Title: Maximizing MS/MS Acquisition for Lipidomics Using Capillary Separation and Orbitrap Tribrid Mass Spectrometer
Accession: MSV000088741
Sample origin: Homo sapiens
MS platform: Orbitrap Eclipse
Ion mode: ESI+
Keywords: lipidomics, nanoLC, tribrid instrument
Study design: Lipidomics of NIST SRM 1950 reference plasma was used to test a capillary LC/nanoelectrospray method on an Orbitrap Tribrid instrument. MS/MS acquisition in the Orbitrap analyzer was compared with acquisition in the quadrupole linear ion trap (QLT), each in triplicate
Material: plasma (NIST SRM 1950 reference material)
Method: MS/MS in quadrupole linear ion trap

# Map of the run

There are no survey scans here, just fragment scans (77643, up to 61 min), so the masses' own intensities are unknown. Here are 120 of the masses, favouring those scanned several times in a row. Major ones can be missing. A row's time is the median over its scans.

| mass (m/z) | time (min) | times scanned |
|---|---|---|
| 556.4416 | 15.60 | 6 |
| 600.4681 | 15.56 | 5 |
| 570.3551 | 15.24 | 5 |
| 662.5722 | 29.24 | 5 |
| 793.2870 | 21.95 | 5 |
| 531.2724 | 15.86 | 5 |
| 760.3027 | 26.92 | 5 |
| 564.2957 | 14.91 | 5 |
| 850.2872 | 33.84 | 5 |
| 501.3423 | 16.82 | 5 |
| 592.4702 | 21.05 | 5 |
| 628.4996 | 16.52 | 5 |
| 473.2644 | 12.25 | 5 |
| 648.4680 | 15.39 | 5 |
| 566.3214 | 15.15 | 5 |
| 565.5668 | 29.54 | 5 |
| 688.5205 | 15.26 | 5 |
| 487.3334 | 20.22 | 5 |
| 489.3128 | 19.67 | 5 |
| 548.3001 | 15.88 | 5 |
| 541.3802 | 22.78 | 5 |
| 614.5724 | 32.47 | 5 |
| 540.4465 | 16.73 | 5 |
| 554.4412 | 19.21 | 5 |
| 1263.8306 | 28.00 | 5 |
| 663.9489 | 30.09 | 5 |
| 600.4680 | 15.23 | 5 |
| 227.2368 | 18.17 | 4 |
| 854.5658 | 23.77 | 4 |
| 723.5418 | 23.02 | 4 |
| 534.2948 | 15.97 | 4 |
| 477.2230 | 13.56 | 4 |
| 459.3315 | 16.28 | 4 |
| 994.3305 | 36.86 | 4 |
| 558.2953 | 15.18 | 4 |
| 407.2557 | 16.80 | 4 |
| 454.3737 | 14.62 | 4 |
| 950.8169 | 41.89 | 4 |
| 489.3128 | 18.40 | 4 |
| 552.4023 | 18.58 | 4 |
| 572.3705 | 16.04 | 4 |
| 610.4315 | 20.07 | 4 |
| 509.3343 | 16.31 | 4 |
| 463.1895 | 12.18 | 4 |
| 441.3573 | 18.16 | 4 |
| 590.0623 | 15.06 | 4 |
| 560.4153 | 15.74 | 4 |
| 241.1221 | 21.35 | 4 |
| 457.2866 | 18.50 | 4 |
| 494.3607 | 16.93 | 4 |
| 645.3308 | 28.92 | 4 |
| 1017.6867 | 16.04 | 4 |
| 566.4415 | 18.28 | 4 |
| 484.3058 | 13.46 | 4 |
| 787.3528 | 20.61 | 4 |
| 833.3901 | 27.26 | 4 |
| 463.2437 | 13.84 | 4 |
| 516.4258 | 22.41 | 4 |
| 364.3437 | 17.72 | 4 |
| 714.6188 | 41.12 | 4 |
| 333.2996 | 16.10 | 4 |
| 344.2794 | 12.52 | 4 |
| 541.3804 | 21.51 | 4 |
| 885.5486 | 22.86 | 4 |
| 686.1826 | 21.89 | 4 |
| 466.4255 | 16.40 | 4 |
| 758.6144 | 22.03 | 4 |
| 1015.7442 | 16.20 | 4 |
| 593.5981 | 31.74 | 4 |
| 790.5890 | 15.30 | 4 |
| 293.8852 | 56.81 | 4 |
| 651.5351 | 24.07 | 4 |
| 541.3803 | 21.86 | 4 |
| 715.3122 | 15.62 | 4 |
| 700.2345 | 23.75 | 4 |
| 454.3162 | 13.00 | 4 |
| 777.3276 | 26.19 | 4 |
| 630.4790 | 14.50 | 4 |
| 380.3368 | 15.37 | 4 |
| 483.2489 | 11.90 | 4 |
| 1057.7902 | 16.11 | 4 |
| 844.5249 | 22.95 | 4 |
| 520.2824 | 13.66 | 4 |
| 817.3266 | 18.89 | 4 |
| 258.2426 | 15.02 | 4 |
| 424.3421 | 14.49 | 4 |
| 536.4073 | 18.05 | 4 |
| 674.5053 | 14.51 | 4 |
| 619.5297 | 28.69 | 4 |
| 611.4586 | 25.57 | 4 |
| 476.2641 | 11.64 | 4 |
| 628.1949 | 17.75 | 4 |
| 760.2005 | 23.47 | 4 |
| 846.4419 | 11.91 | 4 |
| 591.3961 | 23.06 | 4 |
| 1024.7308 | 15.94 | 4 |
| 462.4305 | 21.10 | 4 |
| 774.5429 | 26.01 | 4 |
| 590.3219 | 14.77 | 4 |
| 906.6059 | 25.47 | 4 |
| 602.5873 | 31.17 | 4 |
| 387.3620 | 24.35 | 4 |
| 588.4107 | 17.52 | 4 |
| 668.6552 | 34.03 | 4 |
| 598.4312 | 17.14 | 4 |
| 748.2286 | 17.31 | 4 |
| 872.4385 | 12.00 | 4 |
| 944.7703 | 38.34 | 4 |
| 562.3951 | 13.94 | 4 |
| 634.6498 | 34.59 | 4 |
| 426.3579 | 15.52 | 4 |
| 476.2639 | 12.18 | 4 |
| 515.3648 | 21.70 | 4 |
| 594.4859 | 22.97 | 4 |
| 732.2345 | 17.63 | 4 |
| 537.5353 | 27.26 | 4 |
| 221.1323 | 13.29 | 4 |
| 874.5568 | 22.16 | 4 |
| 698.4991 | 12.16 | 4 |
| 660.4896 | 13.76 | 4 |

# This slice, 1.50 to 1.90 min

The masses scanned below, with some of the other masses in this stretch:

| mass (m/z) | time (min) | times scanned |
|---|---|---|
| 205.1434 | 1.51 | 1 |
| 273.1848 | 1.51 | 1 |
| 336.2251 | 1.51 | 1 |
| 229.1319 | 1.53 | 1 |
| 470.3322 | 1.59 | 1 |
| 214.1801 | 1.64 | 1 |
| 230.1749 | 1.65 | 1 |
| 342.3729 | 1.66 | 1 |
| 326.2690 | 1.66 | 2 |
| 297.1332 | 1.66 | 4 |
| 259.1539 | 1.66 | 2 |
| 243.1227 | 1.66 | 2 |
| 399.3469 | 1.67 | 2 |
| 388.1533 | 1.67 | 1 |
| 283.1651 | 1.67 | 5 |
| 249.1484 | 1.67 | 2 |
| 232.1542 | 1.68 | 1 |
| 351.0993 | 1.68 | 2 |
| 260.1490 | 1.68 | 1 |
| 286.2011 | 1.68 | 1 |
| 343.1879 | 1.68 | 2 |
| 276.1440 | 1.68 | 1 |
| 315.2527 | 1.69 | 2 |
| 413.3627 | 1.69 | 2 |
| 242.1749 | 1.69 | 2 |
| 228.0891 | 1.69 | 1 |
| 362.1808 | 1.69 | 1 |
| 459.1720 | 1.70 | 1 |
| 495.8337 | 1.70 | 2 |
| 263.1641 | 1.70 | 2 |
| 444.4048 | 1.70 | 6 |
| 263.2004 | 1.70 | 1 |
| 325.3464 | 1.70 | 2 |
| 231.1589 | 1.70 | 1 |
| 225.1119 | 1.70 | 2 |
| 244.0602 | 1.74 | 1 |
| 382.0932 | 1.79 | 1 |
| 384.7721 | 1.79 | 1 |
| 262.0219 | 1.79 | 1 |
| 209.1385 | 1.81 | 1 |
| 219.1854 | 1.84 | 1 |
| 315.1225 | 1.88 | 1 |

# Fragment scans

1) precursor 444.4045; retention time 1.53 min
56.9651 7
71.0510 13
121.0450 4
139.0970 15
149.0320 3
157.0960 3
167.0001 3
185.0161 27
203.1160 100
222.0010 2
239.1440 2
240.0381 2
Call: The ion is C26H54NO4+. This scan alone may not settle the call.

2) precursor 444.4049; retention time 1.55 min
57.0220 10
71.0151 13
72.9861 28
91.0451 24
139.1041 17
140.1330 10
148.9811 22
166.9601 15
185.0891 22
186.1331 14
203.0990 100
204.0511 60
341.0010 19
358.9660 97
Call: The ion is C26H54NO4+. This scan alone may not settle the call. Much of the strong signal is not assigned to this ion.

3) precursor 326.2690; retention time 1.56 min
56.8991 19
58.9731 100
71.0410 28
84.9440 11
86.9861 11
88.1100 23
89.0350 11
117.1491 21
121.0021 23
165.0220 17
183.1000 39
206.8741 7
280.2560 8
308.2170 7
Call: Best ion formula, uncertain: C19H36NO3+. Much of the strong signal is not assigned to this ion.

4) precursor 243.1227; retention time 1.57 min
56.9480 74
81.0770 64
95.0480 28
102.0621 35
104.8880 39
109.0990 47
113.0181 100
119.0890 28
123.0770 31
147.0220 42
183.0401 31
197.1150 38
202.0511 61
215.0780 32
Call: Best ion formula, uncertain: C12H19O5+. This ion alone may not settle the call. Much of the strong signal is not assigned to this ion.

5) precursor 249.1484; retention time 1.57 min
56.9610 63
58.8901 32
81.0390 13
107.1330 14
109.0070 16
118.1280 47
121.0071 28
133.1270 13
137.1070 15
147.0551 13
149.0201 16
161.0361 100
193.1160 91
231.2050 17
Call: No confident formula. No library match.

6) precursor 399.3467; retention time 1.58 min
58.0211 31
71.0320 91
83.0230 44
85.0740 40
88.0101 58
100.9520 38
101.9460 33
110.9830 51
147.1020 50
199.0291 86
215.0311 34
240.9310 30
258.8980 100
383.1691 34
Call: Best ion formula, uncertain: C24H47O4+. Much of the strong signal is not assigned to this ion.

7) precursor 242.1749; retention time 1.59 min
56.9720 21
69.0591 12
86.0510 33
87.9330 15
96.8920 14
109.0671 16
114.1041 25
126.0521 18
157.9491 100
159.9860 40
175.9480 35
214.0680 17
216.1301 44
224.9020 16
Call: Best ion formula, uncertain: C13H24NO3+. Much of the strong signal is not assigned to this ion.

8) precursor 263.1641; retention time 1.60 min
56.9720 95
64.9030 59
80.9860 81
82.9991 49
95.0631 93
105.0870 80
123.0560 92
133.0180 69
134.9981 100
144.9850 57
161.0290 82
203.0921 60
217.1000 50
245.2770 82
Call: Best ion formula, uncertain: C16H23O3+. Much of the strong signal is not assigned to this ion.

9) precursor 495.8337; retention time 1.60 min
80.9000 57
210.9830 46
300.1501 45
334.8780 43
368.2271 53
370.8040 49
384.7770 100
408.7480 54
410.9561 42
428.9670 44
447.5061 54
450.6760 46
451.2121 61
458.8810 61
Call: Reads as inorganic or metal-containing ion.

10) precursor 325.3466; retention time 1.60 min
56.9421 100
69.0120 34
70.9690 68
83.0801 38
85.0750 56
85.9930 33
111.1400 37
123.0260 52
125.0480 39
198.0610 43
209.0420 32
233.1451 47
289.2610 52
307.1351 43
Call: No confident formula. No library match.

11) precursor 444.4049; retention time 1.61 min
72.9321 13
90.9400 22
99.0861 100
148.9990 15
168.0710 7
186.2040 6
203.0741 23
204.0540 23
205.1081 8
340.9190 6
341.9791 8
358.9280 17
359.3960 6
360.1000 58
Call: The ion is C26H54NO4+. This scan alone may not settle the call. Much of the strong signal is not assigned to this ion.

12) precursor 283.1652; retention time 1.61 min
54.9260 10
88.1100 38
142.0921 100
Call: Best ion formula, uncertain: C14H23N2O4+. This scan alone may not settle the call. Much of the strong signal is not assigned to this ion.

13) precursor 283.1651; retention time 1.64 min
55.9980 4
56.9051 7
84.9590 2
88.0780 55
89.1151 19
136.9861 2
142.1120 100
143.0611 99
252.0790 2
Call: Best ion formula, uncertain: C14H23N2O4+. This scan alone may not settle the call. Much of the strong signal is not assigned to this ion.

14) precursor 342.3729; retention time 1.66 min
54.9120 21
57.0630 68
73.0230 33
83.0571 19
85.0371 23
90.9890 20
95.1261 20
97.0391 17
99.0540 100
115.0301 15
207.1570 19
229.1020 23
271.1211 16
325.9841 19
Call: No confident formula. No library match.

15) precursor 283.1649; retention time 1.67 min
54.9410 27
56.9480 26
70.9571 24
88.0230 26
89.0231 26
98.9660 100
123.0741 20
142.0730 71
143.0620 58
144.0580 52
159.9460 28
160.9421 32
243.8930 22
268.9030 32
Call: Best ion formula, uncertain: C14H23N2O4+. This scan alone may not settle the call. Much of the strong signal is not assigned to this ion.

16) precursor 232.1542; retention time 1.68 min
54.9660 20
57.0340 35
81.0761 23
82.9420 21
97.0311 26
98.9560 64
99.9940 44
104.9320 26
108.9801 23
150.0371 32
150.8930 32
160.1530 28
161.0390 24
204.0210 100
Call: No confident formula. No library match.

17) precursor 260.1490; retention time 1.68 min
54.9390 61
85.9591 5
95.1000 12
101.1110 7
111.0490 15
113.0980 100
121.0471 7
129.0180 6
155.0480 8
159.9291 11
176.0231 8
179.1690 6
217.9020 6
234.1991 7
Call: Best ion formula, uncertain: C12H22NO5+. This scan alone may not settle the call. Much of the strong signal is not assigned to this ion.

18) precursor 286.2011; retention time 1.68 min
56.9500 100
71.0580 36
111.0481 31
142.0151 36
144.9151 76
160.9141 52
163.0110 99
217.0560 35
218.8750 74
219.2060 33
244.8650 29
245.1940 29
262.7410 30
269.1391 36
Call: Best ion formula, uncertain: C15H28NO4+. Much of the strong signal is not assigned to this ion.

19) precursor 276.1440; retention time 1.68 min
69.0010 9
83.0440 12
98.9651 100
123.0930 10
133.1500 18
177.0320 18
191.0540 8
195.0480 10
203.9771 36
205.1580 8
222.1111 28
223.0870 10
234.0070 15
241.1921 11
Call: Neutral losses: 3 H2O to 222.1111. No confident formula. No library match.

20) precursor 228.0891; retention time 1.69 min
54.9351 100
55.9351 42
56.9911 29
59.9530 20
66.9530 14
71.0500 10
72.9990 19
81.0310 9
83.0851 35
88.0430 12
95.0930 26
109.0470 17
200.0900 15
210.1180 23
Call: No confident formula. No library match.

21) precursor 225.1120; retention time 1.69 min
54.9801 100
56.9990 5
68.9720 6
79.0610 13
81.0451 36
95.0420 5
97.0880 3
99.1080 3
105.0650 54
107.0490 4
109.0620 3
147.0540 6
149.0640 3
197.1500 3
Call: The ion is C12H17O4+. This scan alone may not settle the call. Much of the strong signal is not assigned to this ion.

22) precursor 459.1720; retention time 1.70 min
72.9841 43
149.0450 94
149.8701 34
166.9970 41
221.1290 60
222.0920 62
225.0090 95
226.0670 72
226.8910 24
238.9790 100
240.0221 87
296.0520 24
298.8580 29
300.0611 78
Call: No confident formula. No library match.

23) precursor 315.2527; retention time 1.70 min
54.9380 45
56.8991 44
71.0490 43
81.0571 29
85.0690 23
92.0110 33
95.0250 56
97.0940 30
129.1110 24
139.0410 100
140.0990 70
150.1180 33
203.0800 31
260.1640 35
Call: No confident formula. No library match.

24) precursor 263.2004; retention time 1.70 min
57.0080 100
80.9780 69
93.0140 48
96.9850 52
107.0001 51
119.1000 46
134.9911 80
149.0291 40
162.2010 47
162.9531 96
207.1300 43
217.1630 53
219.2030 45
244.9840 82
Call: No confident formula. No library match.

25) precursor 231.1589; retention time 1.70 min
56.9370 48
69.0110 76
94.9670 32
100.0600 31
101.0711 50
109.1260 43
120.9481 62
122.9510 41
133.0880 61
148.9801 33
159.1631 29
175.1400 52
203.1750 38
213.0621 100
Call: No confident formula. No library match.

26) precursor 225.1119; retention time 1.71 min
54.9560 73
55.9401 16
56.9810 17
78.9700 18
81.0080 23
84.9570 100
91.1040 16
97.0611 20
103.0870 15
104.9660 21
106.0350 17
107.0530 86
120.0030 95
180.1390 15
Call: The ion is C12H17O4+. This scan alone may not settle the call. Much of the strong signal is not assigned to this ion.

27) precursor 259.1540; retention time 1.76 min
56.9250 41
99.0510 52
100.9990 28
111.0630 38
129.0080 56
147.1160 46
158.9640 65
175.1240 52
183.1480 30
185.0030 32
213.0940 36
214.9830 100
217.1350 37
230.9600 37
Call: No confident formula. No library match.

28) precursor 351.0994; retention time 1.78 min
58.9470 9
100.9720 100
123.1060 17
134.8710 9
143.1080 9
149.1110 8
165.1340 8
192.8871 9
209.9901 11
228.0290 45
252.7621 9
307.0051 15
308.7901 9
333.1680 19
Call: No confident formula. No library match.

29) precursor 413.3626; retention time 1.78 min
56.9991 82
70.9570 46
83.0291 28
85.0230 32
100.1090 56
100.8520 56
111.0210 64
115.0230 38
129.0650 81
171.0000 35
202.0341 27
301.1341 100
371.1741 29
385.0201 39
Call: No confident formula. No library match.

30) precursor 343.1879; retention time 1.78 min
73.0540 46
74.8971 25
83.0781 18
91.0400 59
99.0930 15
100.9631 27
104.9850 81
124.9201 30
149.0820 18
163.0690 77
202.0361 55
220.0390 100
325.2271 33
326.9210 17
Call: No confident formula. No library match.

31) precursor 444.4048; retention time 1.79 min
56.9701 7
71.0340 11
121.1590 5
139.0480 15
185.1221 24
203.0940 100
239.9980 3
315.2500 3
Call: The ion is C26H54NO4+. This scan alone may not settle the call.

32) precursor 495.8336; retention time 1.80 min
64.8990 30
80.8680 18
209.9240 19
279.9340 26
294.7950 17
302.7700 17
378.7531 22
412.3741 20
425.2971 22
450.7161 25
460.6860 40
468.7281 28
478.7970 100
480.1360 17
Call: Reads as inorganic or metal-containing ion.

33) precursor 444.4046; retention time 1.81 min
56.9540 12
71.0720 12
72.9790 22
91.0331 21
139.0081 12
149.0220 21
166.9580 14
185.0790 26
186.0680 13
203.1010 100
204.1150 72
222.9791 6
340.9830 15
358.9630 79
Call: The ion is C26H54NO4+. This scan alone may not settle the call. Much of the strong signal is not assigned to this ion.

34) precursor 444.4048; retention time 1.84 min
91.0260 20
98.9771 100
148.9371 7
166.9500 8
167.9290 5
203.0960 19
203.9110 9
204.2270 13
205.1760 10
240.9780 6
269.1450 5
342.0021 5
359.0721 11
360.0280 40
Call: The ion is C26H54NO4+. This scan alone may not settle the call. Much of the strong signal is not assigned to this ion.

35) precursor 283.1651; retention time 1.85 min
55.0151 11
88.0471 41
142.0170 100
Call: Best ion formula, uncertain: C14H23N2O4+. This scan alone may not settle the call.

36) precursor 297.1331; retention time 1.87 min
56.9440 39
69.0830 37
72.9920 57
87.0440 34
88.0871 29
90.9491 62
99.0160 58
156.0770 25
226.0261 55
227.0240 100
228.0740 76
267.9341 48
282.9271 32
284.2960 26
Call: No confident formula. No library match.

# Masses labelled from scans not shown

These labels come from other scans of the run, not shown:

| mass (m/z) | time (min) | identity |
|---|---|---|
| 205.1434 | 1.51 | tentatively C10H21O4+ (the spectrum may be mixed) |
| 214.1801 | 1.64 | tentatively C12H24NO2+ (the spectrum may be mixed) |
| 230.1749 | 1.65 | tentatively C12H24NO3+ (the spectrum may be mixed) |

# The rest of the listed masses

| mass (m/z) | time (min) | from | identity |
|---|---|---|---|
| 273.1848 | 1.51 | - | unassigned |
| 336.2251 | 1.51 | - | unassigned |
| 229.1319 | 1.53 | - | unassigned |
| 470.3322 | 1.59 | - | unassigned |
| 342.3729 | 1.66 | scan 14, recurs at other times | unassigned (perhaps background, or a peak's tail) |
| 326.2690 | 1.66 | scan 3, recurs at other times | tentatively C19H36NO3+ (the spectrum may be mixed) (perhaps background, or a peak's tail) |
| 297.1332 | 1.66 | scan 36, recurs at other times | unassigned (perhaps background, or a peak's tail) |
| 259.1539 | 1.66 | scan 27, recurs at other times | unassigned (perhaps background, or a peak's tail) |
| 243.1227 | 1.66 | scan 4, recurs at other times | tentatively C12H19O5+ (the spectrum may be mixed) (perhaps background, or a peak's tail) |
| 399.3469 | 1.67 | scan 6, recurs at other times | tentatively C24H47O4+ (the spectrum may be mixed) (perhaps background, or a peak's tail) |
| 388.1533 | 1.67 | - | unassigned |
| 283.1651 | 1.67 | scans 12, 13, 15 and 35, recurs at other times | tentatively C14H23N2O4+ (the spectrum may be mixed) (perhaps background, or a peak's tail) |
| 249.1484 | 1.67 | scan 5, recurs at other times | unassigned (perhaps background, or a peak's tail) |
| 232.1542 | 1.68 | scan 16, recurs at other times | unassigned (perhaps background, or a peak's tail) |
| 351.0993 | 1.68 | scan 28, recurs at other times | unassigned (perhaps background, or a peak's tail) |
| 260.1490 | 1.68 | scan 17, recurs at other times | tentatively C12H22NO5+ (the spectrum may be mixed) (perhaps background, or a peak's tail) |
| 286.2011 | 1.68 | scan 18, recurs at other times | tentatively C15H28NO4+ (the spectrum may be mixed) (perhaps background, or a peak's tail) |
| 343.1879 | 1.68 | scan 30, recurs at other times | unassigned (perhaps background, or a peak's tail) |
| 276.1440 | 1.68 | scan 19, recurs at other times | unassigned (perhaps background, or a peak's tail) |
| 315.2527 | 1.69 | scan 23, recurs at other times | unassigned (perhaps background, or a peak's tail) |
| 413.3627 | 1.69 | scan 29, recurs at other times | unassigned (perhaps background, or a peak's tail) |
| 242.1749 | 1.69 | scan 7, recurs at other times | tentatively C13H24NO3+ (the spectrum may be mixed) (perhaps background, or a peak's tail) |
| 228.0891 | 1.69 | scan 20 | unassigned |
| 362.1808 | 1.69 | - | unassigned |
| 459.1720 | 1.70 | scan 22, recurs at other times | unassigned (perhaps background, or a peak's tail) |
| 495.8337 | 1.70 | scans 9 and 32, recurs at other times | probably an inorganic or metal-containing ion (perhaps background, or a peak's tail) |
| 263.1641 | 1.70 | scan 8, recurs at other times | tentatively C16H23O3+ (the spectrum may be mixed) (perhaps background, or a peak's tail) |
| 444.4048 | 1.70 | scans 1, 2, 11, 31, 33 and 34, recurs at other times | probably C26H54NO4+ (perhaps background, or a peak's tail) |
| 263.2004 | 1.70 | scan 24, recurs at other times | unassigned (perhaps background, or a peak's tail) |
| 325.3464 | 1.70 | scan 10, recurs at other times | unassigned (perhaps background, or a peak's tail) |
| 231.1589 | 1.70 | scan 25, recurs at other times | unassigned (perhaps background, or a peak's tail) |
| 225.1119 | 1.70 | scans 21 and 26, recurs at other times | probably C12H17O4+ (the spectrum may be mixed) (perhaps background, or a peak's tail) |
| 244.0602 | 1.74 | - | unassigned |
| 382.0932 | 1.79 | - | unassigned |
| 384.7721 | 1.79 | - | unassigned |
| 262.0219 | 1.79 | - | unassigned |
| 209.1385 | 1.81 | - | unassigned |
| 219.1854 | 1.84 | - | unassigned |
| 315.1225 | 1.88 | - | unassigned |